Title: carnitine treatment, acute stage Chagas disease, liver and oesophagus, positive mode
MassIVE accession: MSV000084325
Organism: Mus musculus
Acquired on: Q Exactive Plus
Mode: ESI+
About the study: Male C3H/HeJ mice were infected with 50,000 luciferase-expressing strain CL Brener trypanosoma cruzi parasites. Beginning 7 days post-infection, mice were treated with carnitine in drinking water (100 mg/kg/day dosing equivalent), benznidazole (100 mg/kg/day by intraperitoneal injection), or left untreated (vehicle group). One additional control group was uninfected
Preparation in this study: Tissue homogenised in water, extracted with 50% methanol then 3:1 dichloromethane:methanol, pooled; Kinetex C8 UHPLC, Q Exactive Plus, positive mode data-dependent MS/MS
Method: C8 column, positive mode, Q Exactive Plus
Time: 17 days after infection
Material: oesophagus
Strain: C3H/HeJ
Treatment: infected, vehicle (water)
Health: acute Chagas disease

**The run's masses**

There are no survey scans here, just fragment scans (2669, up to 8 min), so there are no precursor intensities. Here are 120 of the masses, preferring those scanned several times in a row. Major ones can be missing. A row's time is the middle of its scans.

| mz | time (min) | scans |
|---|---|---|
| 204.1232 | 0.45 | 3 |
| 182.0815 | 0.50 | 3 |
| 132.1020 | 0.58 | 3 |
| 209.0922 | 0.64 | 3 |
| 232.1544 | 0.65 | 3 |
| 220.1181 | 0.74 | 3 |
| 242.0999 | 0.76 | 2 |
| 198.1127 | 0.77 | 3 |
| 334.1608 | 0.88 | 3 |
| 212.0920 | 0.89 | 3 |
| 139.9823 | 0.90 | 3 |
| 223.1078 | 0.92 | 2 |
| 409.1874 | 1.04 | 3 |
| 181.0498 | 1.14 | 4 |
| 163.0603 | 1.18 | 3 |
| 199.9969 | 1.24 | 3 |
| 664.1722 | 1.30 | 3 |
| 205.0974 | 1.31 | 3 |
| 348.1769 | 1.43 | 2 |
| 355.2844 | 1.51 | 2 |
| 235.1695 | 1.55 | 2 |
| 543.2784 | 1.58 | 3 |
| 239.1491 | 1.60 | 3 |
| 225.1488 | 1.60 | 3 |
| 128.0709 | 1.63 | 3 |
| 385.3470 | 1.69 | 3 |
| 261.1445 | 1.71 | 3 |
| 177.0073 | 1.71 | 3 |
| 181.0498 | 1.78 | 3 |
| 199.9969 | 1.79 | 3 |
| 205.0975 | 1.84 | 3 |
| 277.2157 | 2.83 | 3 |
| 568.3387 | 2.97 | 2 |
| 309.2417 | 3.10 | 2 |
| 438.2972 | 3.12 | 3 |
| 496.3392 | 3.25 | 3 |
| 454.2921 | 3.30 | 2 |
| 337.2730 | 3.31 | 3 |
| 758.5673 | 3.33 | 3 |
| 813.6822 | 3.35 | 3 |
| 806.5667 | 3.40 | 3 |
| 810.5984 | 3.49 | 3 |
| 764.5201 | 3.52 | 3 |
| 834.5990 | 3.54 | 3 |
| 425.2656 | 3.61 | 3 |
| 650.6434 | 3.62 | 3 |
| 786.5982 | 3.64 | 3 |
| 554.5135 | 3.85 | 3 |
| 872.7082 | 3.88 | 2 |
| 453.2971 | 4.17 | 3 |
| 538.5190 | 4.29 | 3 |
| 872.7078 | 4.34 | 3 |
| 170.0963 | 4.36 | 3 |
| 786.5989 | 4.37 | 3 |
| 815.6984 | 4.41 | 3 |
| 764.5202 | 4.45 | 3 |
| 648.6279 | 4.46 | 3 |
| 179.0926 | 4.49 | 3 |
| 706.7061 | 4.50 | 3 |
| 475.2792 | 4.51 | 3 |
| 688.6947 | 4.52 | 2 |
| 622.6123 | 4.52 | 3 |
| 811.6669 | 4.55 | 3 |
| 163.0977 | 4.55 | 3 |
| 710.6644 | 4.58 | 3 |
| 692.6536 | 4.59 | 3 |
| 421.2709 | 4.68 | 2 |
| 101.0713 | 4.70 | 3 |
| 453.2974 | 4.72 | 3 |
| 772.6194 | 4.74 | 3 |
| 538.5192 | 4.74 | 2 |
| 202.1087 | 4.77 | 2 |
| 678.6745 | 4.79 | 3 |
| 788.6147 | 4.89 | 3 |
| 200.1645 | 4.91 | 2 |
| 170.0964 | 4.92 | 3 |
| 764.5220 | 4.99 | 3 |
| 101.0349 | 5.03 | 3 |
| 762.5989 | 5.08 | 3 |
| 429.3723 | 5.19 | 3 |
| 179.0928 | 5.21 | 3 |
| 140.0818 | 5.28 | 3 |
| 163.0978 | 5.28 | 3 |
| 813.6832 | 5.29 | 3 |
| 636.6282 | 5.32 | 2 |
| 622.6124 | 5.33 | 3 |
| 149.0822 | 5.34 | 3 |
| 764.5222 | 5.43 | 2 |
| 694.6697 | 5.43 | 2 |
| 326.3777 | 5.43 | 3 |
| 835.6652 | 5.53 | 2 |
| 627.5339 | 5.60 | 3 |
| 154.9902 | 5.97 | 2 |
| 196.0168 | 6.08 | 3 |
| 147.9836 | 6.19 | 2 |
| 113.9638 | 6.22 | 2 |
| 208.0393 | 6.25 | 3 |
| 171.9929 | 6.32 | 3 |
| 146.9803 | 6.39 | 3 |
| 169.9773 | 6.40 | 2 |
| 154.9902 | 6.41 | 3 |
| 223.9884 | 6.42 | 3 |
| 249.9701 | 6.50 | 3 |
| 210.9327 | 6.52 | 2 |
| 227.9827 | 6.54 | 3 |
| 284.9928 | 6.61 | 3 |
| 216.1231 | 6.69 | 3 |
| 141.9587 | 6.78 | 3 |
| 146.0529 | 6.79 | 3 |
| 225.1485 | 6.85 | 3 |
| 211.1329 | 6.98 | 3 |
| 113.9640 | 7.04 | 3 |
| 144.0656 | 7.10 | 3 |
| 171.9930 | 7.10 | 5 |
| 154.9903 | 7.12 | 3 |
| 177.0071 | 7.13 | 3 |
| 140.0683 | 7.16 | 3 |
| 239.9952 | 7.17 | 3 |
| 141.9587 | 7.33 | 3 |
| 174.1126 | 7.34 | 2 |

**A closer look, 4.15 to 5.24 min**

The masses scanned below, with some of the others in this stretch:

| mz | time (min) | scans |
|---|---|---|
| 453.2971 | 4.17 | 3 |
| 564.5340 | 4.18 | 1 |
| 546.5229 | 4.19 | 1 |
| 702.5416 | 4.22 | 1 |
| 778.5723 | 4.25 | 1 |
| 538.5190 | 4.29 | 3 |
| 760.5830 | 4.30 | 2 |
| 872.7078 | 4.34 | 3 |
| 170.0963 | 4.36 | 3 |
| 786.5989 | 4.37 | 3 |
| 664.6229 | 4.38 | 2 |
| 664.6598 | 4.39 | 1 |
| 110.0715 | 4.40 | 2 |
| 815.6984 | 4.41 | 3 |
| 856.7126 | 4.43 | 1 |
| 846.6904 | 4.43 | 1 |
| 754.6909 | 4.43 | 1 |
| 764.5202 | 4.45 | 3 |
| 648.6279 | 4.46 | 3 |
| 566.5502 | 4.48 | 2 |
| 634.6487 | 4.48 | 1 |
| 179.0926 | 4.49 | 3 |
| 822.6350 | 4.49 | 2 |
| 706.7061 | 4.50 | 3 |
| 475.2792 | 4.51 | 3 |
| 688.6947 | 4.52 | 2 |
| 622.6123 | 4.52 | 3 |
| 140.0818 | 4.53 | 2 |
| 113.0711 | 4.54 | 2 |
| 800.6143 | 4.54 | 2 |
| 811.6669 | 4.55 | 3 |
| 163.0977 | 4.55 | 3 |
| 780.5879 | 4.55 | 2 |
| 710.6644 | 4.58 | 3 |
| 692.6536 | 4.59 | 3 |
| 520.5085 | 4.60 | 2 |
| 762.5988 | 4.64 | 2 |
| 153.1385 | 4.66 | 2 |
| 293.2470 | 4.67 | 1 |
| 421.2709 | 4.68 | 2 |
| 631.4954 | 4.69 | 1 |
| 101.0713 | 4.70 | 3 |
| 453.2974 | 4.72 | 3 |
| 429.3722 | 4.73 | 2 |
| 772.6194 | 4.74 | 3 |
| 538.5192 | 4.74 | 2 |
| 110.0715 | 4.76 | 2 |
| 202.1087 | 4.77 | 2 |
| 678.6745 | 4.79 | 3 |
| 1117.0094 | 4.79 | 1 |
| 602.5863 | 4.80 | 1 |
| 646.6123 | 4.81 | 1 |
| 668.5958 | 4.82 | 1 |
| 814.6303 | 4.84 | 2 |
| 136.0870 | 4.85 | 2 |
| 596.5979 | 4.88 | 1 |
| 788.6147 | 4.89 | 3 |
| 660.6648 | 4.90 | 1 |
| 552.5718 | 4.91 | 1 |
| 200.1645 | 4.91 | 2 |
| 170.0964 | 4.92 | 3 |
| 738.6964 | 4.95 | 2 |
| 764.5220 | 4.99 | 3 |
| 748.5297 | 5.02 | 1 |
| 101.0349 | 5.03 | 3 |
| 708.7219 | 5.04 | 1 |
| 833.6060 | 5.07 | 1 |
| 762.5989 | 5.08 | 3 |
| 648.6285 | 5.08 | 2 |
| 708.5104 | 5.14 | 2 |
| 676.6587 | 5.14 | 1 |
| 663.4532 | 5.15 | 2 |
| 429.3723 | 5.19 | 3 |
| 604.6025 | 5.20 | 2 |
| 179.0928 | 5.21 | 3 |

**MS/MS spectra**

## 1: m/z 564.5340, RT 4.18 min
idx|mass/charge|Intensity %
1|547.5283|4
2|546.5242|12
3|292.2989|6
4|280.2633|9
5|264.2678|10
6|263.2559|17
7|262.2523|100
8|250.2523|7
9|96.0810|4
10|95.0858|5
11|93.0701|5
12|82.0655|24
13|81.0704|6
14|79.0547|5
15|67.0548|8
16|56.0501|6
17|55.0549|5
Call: Tentatively the lipid Cer 36:2;O2 (C36H69NO3, [M+H]+).
Assigned peaks: 55.0549 = C4H7+; 56.0501 = C3H6N+; 67.0548 = C5H7+; 79.0547 = C6H7+; 81.0704 = C6H9+; 82.0655 = C5H8N+; 93.0701 = C7H9+; 95.0858 = C7H11+; 96.0810 = C6H10N+; 250.2523 = C17H32N+; 262.2523 = C18H32N+; 280.2633 = C18H34NO+; 546.5242 = C36H68NO2+ (loss of H2O)

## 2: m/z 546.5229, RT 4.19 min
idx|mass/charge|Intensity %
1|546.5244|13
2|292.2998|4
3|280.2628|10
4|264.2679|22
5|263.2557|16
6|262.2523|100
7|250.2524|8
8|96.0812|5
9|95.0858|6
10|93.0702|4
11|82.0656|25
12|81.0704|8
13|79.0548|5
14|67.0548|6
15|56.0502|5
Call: Appears at about the same time as scan 1, and together they fit one molecule, C36H69NO3, as [M+H]+ there and [M+H-H2O]+ here. That would make the ion C36H68NO2+.
Assigned peaks: 56.0502 = C3H6N+; 67.0548 = C5H7+; 79.0548 = C6H7+; 81.0704 = C6H9+; 82.0656 = C5H8N+; 93.0702 = C7H9+; 95.0858 = C7H11+; 96.0812 = C6H10N+; 250.2524 = C17H32N+; 262.2523 = C18H32N+; 264.2679 = C18H34N+; 280.2628 = C18H34NO+; 292.2998 = C20H38N+; 546.5244 = precursor

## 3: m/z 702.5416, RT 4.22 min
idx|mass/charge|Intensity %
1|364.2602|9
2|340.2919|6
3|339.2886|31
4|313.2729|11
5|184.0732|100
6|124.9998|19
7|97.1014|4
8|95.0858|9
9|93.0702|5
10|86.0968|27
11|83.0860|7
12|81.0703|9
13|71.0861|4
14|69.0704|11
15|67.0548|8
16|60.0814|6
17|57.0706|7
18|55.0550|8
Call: Ion formula C39H77NO7P+; adduct and structure open. Likely class: Glycerophospholipids.
Assigned peaks: 55.0550 = C4H7+; 57.0706 = C4H9+; 60.0814 = C3H10N+; 67.0548 = C5H7+; 69.0704 = C5H9+; 71.0861 = C5H11+; 81.0703 = C6H9+; 83.0860 = C6H11+; 86.0968 = C5H12N+; 93.0702 = C7H9+; 95.0858 = C7H11+; 97.1014 = C7H13+; 124.9998 = C2H6O4P+; 184.0732 = C5H15NO4P+; 313.2729 = C19H37O3+; 339.2886 = C21H39O3+; 364.2602 = C18H39NO4P+

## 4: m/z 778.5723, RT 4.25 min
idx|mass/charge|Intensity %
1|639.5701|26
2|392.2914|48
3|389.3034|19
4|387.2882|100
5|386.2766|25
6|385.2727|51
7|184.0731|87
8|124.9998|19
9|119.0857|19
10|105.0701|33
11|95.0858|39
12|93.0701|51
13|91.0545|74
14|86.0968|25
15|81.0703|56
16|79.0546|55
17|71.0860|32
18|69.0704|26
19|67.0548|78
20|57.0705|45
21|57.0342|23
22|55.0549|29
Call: Ion formula C45H81NO7P+; adduct and structure open. Likely class: Glycerophospholipids.
Assigned peaks: 55.0549 = C4H7+; 57.0342 = C3H5O+; 57.0705 = C4H9+; 67.0548 = C5H7+; 69.0704 = C5H9+; 71.0860 = C5H11+; 79.0546 = C6H7+; 81.0703 = C6H9+; 86.0968 = C5H12N+; 91.0545 = C7H7+; 93.0701 = C7H9+; 95.0858 = C7H11+; 105.0701 = C8H9+; 119.0857 = C9H11+; 124.9998 = C2H6O4P+; 184.0731 = C5H15NO4P+; 387.2882 = C25H39O3+; 392.2914 = C20H43NO4P+; 639.5701 = C43H75O3+

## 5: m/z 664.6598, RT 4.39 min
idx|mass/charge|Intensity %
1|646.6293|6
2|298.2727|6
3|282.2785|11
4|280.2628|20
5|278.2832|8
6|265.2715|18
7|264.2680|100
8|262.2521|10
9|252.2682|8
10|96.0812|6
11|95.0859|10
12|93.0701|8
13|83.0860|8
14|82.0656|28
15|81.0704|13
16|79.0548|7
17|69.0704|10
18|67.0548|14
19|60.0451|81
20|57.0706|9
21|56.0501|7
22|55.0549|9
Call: Cer 18:1;O2/25:0, C43H85NO3, [M+H]+; ceramide by its class-specific fragments.
Assigned peaks: 55.0549 = C4H7+; 56.0501 = C3H6N+; 57.0706 = C4H9+; 60.0451 = C2H6NO+; 67.0548 = C5H7+; 69.0704 = C5H9+; 79.0548 = C6H7+; 81.0704 = C6H9+; 82.0656 = C5H8N+; 83.0860 = C6H11+; 93.0701 = C7H9+; 95.0859 = C7H11+; 96.0812 = C6H10N+; 252.2682 = C17H34N+; 264.2680 = C18H34N+; 280.2628 = C18H34NO+; 282.2785 = C18H36NO+

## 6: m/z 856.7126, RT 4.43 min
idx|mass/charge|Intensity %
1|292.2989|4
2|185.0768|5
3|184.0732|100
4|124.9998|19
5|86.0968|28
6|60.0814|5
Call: [M+H]+ of PC O-42:2, C50H98NO7P (rule-based lipid annotation). Sum composition; the individual chains are not resolved.
Assigned peaks: 60.0814 = C3H10N+; 86.0968 = C5H12N+; 124.9998 = C2H6O4P+; 184.0732 = C5H15NO4P+

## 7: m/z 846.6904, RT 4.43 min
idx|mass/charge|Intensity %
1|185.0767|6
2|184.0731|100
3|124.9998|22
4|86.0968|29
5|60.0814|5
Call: [M+H]+ of PC 40:0, C48H96NO8P (rule-based lipid annotation). Only the total of carbons and double bonds is known.
Assigned peaks: 60.0814 = C3H10N+; 86.0968 = C5H12N+; 124.9998 = C2H6O4P+; 184.0731 = C5H15NO4P+

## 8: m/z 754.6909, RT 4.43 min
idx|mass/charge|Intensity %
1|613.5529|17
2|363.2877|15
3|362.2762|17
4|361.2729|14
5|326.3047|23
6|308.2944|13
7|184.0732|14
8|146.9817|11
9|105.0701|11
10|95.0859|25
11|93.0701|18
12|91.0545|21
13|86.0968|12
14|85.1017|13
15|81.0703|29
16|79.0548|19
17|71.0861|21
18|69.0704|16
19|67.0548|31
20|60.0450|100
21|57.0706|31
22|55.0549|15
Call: Precursor ion composition C46H92NO6+; no structure assigned.
Assigned peaks: 55.0549 = C4H7+; 57.0706 = C4H9+; 60.0450 = C2H6NO+; 67.0548 = C5H7+; 69.0704 = C5H9+; 71.0861 = C5H11+; 79.0548 = C6H7+; 81.0703 = C6H9+; 85.1017 = C6H13+; 86.0968 = C5H12N+; 91.0545 = C7H7+; 93.0701 = C7H9+; 95.0859 = C7H11+; 105.0701 = C8H9+; 308.2944 = C20H38NO+; 326.3047 = C20H40NO2+; 361.2729 = C23H37O3+

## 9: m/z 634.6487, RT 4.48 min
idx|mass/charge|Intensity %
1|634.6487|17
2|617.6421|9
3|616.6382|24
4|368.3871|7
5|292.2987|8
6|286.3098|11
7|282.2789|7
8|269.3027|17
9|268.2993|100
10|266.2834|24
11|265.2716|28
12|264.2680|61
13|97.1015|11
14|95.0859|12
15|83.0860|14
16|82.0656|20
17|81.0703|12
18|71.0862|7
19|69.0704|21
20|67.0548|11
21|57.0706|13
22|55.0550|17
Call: Ion formula C42H84NO2+; adduct and structure open.
Assigned peaks: 55.0550 = C4H7+; 57.0706 = C4H9+; 67.0548 = C5H7+; 69.0704 = C5H9+; 71.0862 = C5H11+; 81.0703 = C6H9+; 82.0656 = C5H8N+; 83.0860 = C6H11+; 95.0859 = C7H11+; 97.1015 = C7H13+; 264.2680 = C18H34N+; 268.2993 = C18H38N+; 282.2789 = C18H36NO+; 286.3098 = C18H40NO+; 616.6382 = C42H82NO+ (loss of H2O); 634.6487 = precursor

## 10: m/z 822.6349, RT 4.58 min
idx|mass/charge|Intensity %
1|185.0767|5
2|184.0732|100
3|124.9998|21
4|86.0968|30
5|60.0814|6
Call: Level 3: PC O-40:5 | C48H88NO7P | [M+H]+.
Assigned peaks: 60.0814 = C3H10N+; 86.0968 = C5H12N+; 124.9998 = C2H6O4P+; 184.0732 = C5H15NO4P+

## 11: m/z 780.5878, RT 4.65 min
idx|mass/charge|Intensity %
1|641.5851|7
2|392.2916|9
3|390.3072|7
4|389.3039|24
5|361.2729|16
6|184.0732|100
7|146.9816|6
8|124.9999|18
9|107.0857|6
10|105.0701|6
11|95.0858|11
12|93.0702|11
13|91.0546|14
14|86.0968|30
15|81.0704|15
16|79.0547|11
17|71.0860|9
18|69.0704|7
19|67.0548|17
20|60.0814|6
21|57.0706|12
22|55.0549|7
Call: C45H83NO7P+; most likely C45H82NO7P as [M+H]+. No structure assigned. Likely class: Glycerophospholipids.
Assigned peaks: 55.0549 = C4H7+; 57.0706 = C4H9+; 60.0814 = C3H10N+; 67.0548 = C5H7+; 69.0704 = C5H9+; 71.0860 = C5H11+; 79.0547 = C6H7+; 81.0704 = C6H9+; 86.0968 = C5H12N+; 91.0546 = C7H7+; 93.0702 = C7H9+; 95.0858 = C7H11+; 105.0701 = C8H9+; 107.0857 = C8H11+; 124.9999 = C2H6O4P+; 184.0732 = C5H15NO4P+; 361.2729 = C23H37O3+; 389.3039 = C25H41O3+; 392.2916 = C20H43NO4P+; 641.5851 = C43H77O3+

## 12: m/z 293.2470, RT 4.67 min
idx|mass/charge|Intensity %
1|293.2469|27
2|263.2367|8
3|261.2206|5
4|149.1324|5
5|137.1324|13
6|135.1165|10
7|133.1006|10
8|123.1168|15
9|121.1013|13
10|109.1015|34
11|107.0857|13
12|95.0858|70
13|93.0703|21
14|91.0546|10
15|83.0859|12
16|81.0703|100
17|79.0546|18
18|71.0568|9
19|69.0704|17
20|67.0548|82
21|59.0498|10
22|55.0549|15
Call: Tentatively the lipid FA 18:3 methyl ester (C19H32O2, [M+H]+).
Assigned peaks: 55.0549 = C4H7+; 59.0498 = C3H7O+; 67.0548 = C5H7+; 69.0704 = C5H9+; 79.0546 = C6H7+; 81.0703 = C6H9+; 83.0859 = C6H11+; 91.0546 = C7H7+; 93.0703 = C7H9+; 95.0858 = C7H11+; 107.0857 = C8H11+; 109.1015 = C8H13+; 121.1013 = C9H13+; 123.1168 = C9H15+; 133.1006 = C10H13+; 135.1165 = C10H15+; 137.1324 = C10H17+; 149.1324 = C11H17+; 261.2206 = C18H29O+ (loss of CH4O); 263.2367 = C18H31O+ (loss of CH2O); 293.2469 = precursor

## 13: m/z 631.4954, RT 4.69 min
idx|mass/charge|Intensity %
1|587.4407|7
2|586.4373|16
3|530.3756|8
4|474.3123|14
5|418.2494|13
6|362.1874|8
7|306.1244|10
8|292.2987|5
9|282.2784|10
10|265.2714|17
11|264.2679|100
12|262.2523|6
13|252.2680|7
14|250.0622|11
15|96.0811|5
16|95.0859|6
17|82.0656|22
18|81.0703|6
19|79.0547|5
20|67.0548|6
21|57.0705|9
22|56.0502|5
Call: Small ions: 96.0811 C6H10N+, 95.0859 C7H11+, 82.0656 C5H8N+, 81.0703 C6H9+, 67.0548 C5H7+, 57.0705 C4H9+, 56.0502 C3H6N+.

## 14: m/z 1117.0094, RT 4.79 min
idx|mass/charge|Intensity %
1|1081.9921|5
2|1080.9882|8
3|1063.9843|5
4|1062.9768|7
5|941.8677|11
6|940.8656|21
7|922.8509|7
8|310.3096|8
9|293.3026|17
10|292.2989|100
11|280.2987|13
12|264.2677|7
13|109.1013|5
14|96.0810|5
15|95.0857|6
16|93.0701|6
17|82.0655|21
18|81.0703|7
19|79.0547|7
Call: Small ions: 95.0857 C7H11+, 93.0701 C7H9+, 82.0655 C5H8N+, 81.0703 C6H9+, 79.0547 C6H7+.

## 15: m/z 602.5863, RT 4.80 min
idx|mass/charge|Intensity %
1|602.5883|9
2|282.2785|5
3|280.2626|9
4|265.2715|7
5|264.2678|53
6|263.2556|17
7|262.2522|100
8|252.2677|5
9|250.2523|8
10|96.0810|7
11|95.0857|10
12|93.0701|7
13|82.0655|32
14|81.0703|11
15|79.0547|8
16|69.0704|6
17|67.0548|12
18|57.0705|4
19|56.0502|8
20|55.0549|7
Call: Ion formula C40H76NO2+; adduct and structure open. Likely class: Fatty Acyls.
Assigned peaks: 55.0549 = C4H7+; 56.0502 = C3H6N+; 57.0705 = C4H9+; 67.0548 = C5H7+; 69.0704 = C5H9+; 79.0547 = C6H7+; 81.0703 = C6H9+; 82.0655 = C5H8N+; 93.0701 = C7H9+; 95.0857 = C7H11+; 96.0810 = C6H10N+; 250.2523 = C17H32N+; 262.2522 = C18H32N+; 282.2785 = C18H36NO+; 602.5883 = precursor

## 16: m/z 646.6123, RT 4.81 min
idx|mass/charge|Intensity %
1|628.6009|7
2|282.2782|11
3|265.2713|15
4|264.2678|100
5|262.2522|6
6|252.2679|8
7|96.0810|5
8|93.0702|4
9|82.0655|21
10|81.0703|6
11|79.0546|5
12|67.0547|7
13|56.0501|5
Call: ceramide; Cer 18:1;O2/24:2; C42H79NO3; [M+H]+.
Assigned peaks: 56.0501 = C3H6N+; 67.0547 = C5H7+; 79.0546 = C6H7+; 81.0703 = C6H9+; 82.0655 = C5H8N+; 93.0702 = C7H9+; 96.0810 = C6H10N+; 252.2679 = C17H34N+; 262.2522 = C18H32N+; 628.6009 = C42H78NO2+ (loss of H2O)

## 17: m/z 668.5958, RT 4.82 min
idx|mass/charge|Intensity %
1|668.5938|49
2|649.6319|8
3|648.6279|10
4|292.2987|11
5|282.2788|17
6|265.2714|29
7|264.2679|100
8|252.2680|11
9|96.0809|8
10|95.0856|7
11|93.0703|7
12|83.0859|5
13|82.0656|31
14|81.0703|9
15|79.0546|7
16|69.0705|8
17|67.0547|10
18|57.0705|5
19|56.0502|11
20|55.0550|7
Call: Appears at about the same time as scan 16, and the two masses fit one molecule, C42H79NO3, as [M+H]+ there and [M+Na]+ here. Lipid Cer 42:3;O2 (C42H79NO3, [M+Na]+); chains and positions are not fixed. This ion alone may not settle the call.
Assigned peaks: 55.0550 = C4H7+; 56.0502 = C3H6N+; 57.0705 = C4H9+; 67.0547 = C5H7+; 69.0705 = C5H9+; 79.0546 = C6H7+; 81.0703 = C6H9+; 82.0656 = C5H8N+; 83.0859 = C6H11+; 93.0703 = C7H9+; 95.0856 = C7H11+; 96.0809 = C6H10N+; 252.2680 = C17H34N+; 282.2788 = C18H36NO+; 292.2987 = C18H39NNa+; 668.5938 = precursor

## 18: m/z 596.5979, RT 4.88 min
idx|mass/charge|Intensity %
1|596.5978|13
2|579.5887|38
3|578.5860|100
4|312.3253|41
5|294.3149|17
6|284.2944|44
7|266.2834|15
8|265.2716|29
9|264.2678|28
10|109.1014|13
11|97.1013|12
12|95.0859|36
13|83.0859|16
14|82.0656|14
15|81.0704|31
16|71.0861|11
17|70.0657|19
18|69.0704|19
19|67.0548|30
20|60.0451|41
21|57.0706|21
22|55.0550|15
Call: C38H78NO3+; most likely C38H77NO3 as [M+H]+. No structure assigned. Likely class: Sphingolipids.
Assigned peaks: 55.0550 = C4H7+; 57.0706 = C4H9+; 60.0451 = C2H6NO+; 67.0548 = C5H7+; 69.0704 = C5H9+; 70.0657 = C4H8N+; 71.0861 = C5H11+; 81.0704 = C6H9+; 82.0656 = C5H8N+; 83.0859 = C6H11+; 95.0859 = C7H11+; 97.1013 = C7H13+; 109.1014 = C8H13+; 264.2678 = C18H34N+; 266.2834 = C18H36N+; 284.2944 = C18H38NO+; 294.3149 = C20H40N+; 312.3253 = C20H42NO+; 578.5860 = C38H76NO2+ (loss of H2O); 596.5978 = precursor

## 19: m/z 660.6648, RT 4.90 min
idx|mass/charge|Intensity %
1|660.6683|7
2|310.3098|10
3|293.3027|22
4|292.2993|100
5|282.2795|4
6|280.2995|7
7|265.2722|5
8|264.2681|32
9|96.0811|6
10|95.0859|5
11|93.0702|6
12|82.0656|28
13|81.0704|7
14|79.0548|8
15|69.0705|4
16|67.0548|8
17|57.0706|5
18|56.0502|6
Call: [M+H-H2O]+ of Cer 44:1;O2, C44H87NO3 (rule-based lipid annotation).
Assigned peaks: 56.0502 = C3H6N+; 57.0706 = C4H9+; 67.0548 = C5H7+; 69.0705 = C5H9+; 79.0548 = C6H7+; 81.0704 = C6H9+; 82.0656 = C5H8N+; 93.0702 = C7H9+; 95.0859 = C7H11+; 96.0811 = C6H10N+; 264.2681 = C18H34N+; 280.2995 = C19H38N+; 282.2795 = C18H36NO+; 292.2993 = C20H38N+; 310.3098 = C20H40NO+; 660.6683 = precursor

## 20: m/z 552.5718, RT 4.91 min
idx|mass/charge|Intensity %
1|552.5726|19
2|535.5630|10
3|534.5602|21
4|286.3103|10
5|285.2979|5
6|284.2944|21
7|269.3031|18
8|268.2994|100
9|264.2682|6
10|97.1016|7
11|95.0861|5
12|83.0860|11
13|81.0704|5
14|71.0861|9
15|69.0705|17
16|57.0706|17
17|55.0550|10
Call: Ion C36H74NO2+; neutral C36H73NO2, RDBE 1; structure open.
Assigned peaks: 55.0550 = C4H7+; 57.0706 = C4H9+; 69.0705 = C5H9+; 71.0861 = C5H11+; 81.0704 = C6H9+; 83.0860 = C6H11+; 95.0861 = C7H11+; 97.1016 = C7H13+; 264.2682 = C18H34N+; 268.2994 = C18H38N+; 284.2944 = C18H38NO+; 286.3103 = C18H40NO+; 534.5602 = C36H72NO+ (loss of H2O); 552.5726 = precursor

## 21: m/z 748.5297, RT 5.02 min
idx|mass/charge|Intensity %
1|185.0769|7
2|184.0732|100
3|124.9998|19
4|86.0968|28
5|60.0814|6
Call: Level 4: C43H75NO7P+.
Assigned peaks: 60.0814 = C3H10N+; 86.0968 = C5H12N+; 124.9998 = C2H6O4P+; 184.0732 = C5H15NO4P+

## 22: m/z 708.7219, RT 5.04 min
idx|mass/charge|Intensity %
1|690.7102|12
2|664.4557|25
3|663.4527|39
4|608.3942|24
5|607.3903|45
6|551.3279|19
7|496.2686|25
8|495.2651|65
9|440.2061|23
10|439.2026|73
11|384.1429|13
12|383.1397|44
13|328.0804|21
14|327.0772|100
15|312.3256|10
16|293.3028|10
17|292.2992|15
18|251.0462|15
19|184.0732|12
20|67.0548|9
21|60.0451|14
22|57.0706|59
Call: Ion formula C46H94NO3+; adduct and structure open. A better scan would help confirm this. Much of the strong signal is not assigned to this ion.

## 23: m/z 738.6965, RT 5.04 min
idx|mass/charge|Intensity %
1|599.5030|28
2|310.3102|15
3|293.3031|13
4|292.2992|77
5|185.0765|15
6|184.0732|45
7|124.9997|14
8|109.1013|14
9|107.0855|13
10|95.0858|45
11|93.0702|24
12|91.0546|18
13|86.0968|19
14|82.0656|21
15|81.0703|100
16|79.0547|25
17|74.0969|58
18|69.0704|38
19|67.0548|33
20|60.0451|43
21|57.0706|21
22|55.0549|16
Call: Formula only (level 4): ion C46H92NO5+; adduct uncertain.
Assigned peaks: 55.0549 = C4H7+; 57.0706 = C4H9+; 60.0451 = C2H6NO+; 67.0548 = C5H7+; 69.0704 = C5H9+; 74.0969 = C4H12N+; 79.0547 = C6H7+; 81.0703 = C6H9+; 82.0656 = C5H8N+; 86.0968 = C5H12N+; 91.0546 = C7H7+; 93.0702 = C7H9+; 95.0858 = C7H11+; 107.0855 = C8H11+; 109.1013 = C8H13+; 292.2992 = C20H38N+; 310.3102 = C20H40NO+

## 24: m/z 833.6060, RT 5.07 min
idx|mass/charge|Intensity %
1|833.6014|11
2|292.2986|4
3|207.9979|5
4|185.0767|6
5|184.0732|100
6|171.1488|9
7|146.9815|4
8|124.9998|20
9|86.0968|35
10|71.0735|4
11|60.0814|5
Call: Small ions: 86.0968 C5H12N+, 60.0814 C3H10N+.

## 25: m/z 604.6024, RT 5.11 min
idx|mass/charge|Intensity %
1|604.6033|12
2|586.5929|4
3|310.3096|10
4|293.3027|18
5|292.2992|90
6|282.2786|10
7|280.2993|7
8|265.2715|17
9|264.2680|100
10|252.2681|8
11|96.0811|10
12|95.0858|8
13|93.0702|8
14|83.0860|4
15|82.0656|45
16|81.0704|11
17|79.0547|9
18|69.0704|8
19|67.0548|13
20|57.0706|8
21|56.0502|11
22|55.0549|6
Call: Ion formula C40H78NO2+; adduct and structure open. Likely class: Sphingolipids.
Assigned peaks: 55.0549 = C4H7+; 56.0502 = C3H6N+; 57.0706 = C4H9+; 67.0548 = C5H7+; 69.0704 = C5H9+; 79.0547 = C6H7+; 81.0704 = C6H9+; 82.0656 = C5H8N+; 83.0860 = C6H11+; 93.0702 = C7H9+; 95.0858 = C7H11+; 96.0811 = C6H10N+; 252.2681 = C17H34N+; 264.2680 = C18H34N+; 280.2993 = C19H38N+; 282.2786 = C18H36NO+; 292.2992 = C20H38N+; 310.3096 = C20H40NO+; 586.5929 = C40H76NO+ (loss of H2O); 604.6033 = precursor

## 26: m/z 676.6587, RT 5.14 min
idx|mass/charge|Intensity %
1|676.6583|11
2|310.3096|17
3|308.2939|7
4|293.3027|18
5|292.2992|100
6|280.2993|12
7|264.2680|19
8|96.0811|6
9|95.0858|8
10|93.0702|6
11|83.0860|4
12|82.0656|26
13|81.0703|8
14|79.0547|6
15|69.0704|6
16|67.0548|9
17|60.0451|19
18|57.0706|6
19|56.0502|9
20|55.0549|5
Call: C44H86NO3+; most likely C44H85NO3 as [M+H]+. No structure assigned. Likely class: Sphingolipids.
Assigned peaks: 55.0549 = C4H7+; 56.0502 = C3H6N+; 57.0706 = C4H9+; 60.0451 = C2H6NO+; 67.0548 = C5H7+; 69.0704 = C5H9+; 79.0547 = C6H7+; 81.0703 = C6H9+; 82.0656 = C5H8N+; 83.0860 = C6H11+; 93.0702 = C7H9+; 95.0858 = C7H11+; 96.0811 = C6H10N+; 264.2680 = C18H34N+; 280.2993 = C19H38N+; 292.2992 = C20H38N+; 308.2939 = C20H38NO+; 310.3096 = C20H40NO+; 676.6583 = precursor

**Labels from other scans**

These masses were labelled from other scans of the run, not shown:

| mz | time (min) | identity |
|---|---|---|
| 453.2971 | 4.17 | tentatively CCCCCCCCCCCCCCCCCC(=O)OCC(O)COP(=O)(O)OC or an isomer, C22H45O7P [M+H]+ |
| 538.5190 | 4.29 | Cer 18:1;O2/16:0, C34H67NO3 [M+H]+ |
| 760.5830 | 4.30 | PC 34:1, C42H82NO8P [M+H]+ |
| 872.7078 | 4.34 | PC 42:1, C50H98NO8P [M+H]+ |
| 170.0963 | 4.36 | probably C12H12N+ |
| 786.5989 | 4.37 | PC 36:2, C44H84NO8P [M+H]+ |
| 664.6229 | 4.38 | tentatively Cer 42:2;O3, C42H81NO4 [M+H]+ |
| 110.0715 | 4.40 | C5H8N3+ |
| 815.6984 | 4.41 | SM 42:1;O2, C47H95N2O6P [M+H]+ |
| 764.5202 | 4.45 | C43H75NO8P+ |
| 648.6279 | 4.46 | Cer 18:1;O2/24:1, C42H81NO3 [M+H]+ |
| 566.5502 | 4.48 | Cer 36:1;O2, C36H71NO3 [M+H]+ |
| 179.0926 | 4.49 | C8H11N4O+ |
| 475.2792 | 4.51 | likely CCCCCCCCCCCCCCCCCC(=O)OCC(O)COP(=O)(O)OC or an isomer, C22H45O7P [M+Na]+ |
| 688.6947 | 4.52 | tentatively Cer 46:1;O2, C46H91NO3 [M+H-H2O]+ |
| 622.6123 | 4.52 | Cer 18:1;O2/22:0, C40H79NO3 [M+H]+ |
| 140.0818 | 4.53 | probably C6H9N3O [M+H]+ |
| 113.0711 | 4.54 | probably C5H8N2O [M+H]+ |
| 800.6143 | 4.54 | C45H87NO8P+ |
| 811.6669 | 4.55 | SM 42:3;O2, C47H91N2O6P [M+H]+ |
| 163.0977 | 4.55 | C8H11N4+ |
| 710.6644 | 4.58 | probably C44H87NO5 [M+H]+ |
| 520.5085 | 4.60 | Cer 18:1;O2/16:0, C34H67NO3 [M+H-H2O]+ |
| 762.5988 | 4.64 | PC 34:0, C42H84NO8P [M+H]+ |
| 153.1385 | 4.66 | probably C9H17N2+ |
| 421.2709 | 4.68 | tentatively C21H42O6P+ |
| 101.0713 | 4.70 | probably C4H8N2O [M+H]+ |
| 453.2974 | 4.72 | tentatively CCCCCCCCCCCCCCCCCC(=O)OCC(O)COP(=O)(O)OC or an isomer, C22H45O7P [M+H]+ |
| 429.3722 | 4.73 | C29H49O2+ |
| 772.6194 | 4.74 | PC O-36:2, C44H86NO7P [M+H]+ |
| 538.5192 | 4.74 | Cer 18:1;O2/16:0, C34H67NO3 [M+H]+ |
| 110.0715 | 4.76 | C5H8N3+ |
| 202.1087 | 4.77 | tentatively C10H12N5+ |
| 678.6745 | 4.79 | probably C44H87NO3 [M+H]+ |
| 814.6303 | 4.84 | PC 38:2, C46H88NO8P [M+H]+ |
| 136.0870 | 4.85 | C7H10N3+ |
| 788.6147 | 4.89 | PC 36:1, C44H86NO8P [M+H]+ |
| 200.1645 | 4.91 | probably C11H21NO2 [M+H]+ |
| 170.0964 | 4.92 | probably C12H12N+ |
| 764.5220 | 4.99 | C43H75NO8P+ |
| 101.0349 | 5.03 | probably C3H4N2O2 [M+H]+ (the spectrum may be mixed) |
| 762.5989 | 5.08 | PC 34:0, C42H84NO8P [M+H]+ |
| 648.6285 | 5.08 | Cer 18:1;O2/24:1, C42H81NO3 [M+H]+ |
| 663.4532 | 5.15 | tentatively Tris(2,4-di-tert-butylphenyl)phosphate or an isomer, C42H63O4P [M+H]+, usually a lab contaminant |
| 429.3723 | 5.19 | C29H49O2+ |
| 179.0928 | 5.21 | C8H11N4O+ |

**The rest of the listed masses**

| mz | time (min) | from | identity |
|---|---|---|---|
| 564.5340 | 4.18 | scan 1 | tentatively Cer 36:2;O2, C36H69NO3 [M+H]+ |
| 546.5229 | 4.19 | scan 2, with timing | probably [M+H-H2O]+ of the molecule that gives 564.5340 (tentatively Cer 36:2;O2) |
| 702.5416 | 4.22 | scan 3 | C39H77NO7P+ |
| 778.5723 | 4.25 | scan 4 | C45H81NO7P+ |
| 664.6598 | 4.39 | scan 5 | Cer 18:1;O2/25:0, C43H85NO3 [M+H]+ |
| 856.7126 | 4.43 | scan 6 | PC O-42:2, C50H98NO7P [M+H]+ |
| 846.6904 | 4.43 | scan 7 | PC 40:0, C48H96NO8P [M+H]+ |
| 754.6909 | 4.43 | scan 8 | C46H92NO6+ |
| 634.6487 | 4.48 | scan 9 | C42H84NO2+ |
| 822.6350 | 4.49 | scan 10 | PC O-40:5, C48H88NO7P [M+H]+ |
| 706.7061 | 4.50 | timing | probably [M+H]+ of the molecule that gives 688.6947 (tentatively Cer 46:1;O2) |
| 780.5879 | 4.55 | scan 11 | probably C45H82NO7P [M+H]+ |
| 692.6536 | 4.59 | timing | probably [M+H-H2O]+ of the molecule that gives 710.6644 (C44H87NO5) |
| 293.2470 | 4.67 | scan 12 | tentatively FA 18:3 methyl ester, C19H32O2 [M+H]+ |
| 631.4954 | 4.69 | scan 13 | no label |
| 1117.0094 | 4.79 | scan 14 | no label |
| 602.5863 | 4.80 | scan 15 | C40H76NO2+ |
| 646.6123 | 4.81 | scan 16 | Cer 18:1;O2/24:2, C42H79NO3 [M+H]+ |
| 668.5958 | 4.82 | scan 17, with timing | probably [M+Na]+ of the molecule that gives 646.6123 (Cer 18:1;O2/24:2) |
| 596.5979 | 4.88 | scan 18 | probably C38H77NO3 [M+H]+ |
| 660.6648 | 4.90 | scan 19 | Cer 44:1;O2, C44H87NO3 [M+H-H2O]+ |
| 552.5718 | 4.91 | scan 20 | C36H74NO2+ |
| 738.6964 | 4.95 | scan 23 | C46H92NO5+ |
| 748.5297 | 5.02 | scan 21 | C43H75NO7P+ |
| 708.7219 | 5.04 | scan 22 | probably C46H94NO3+ (the spectrum may be mixed) |
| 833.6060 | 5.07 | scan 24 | no label |
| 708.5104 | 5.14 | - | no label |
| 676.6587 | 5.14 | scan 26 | probably C44H85NO3 [M+H]+ |
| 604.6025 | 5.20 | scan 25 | C40H78NO2+ |

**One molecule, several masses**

- At 4.18 min, 2 masses probably come from one molecule, tentatively Cer 36:2;O2 (C36H69NO3): 564.5340 [M+H]+ and 546.5229 [M+H-H2O]+.
- At 4.52 min, 2 masses probably come from one molecule, tentatively Cer 46:1;O2 (C46H91NO3): 688.6947 [M+H-H2O]+ and 706.7061 [M+H]+.
- At 4.58 min, 2 masses probably come from one molecule, C44H87NO5: 710.6644 [M+H]+ and 692.6536 [M+H-H2O]+.
- At 4.81 min, 2 masses probably come from one molecule, Cer 18:1;O2/24:2 (C42H79NO3): 646.6123 [M+H]+ and 668.5958 [M+Na]+.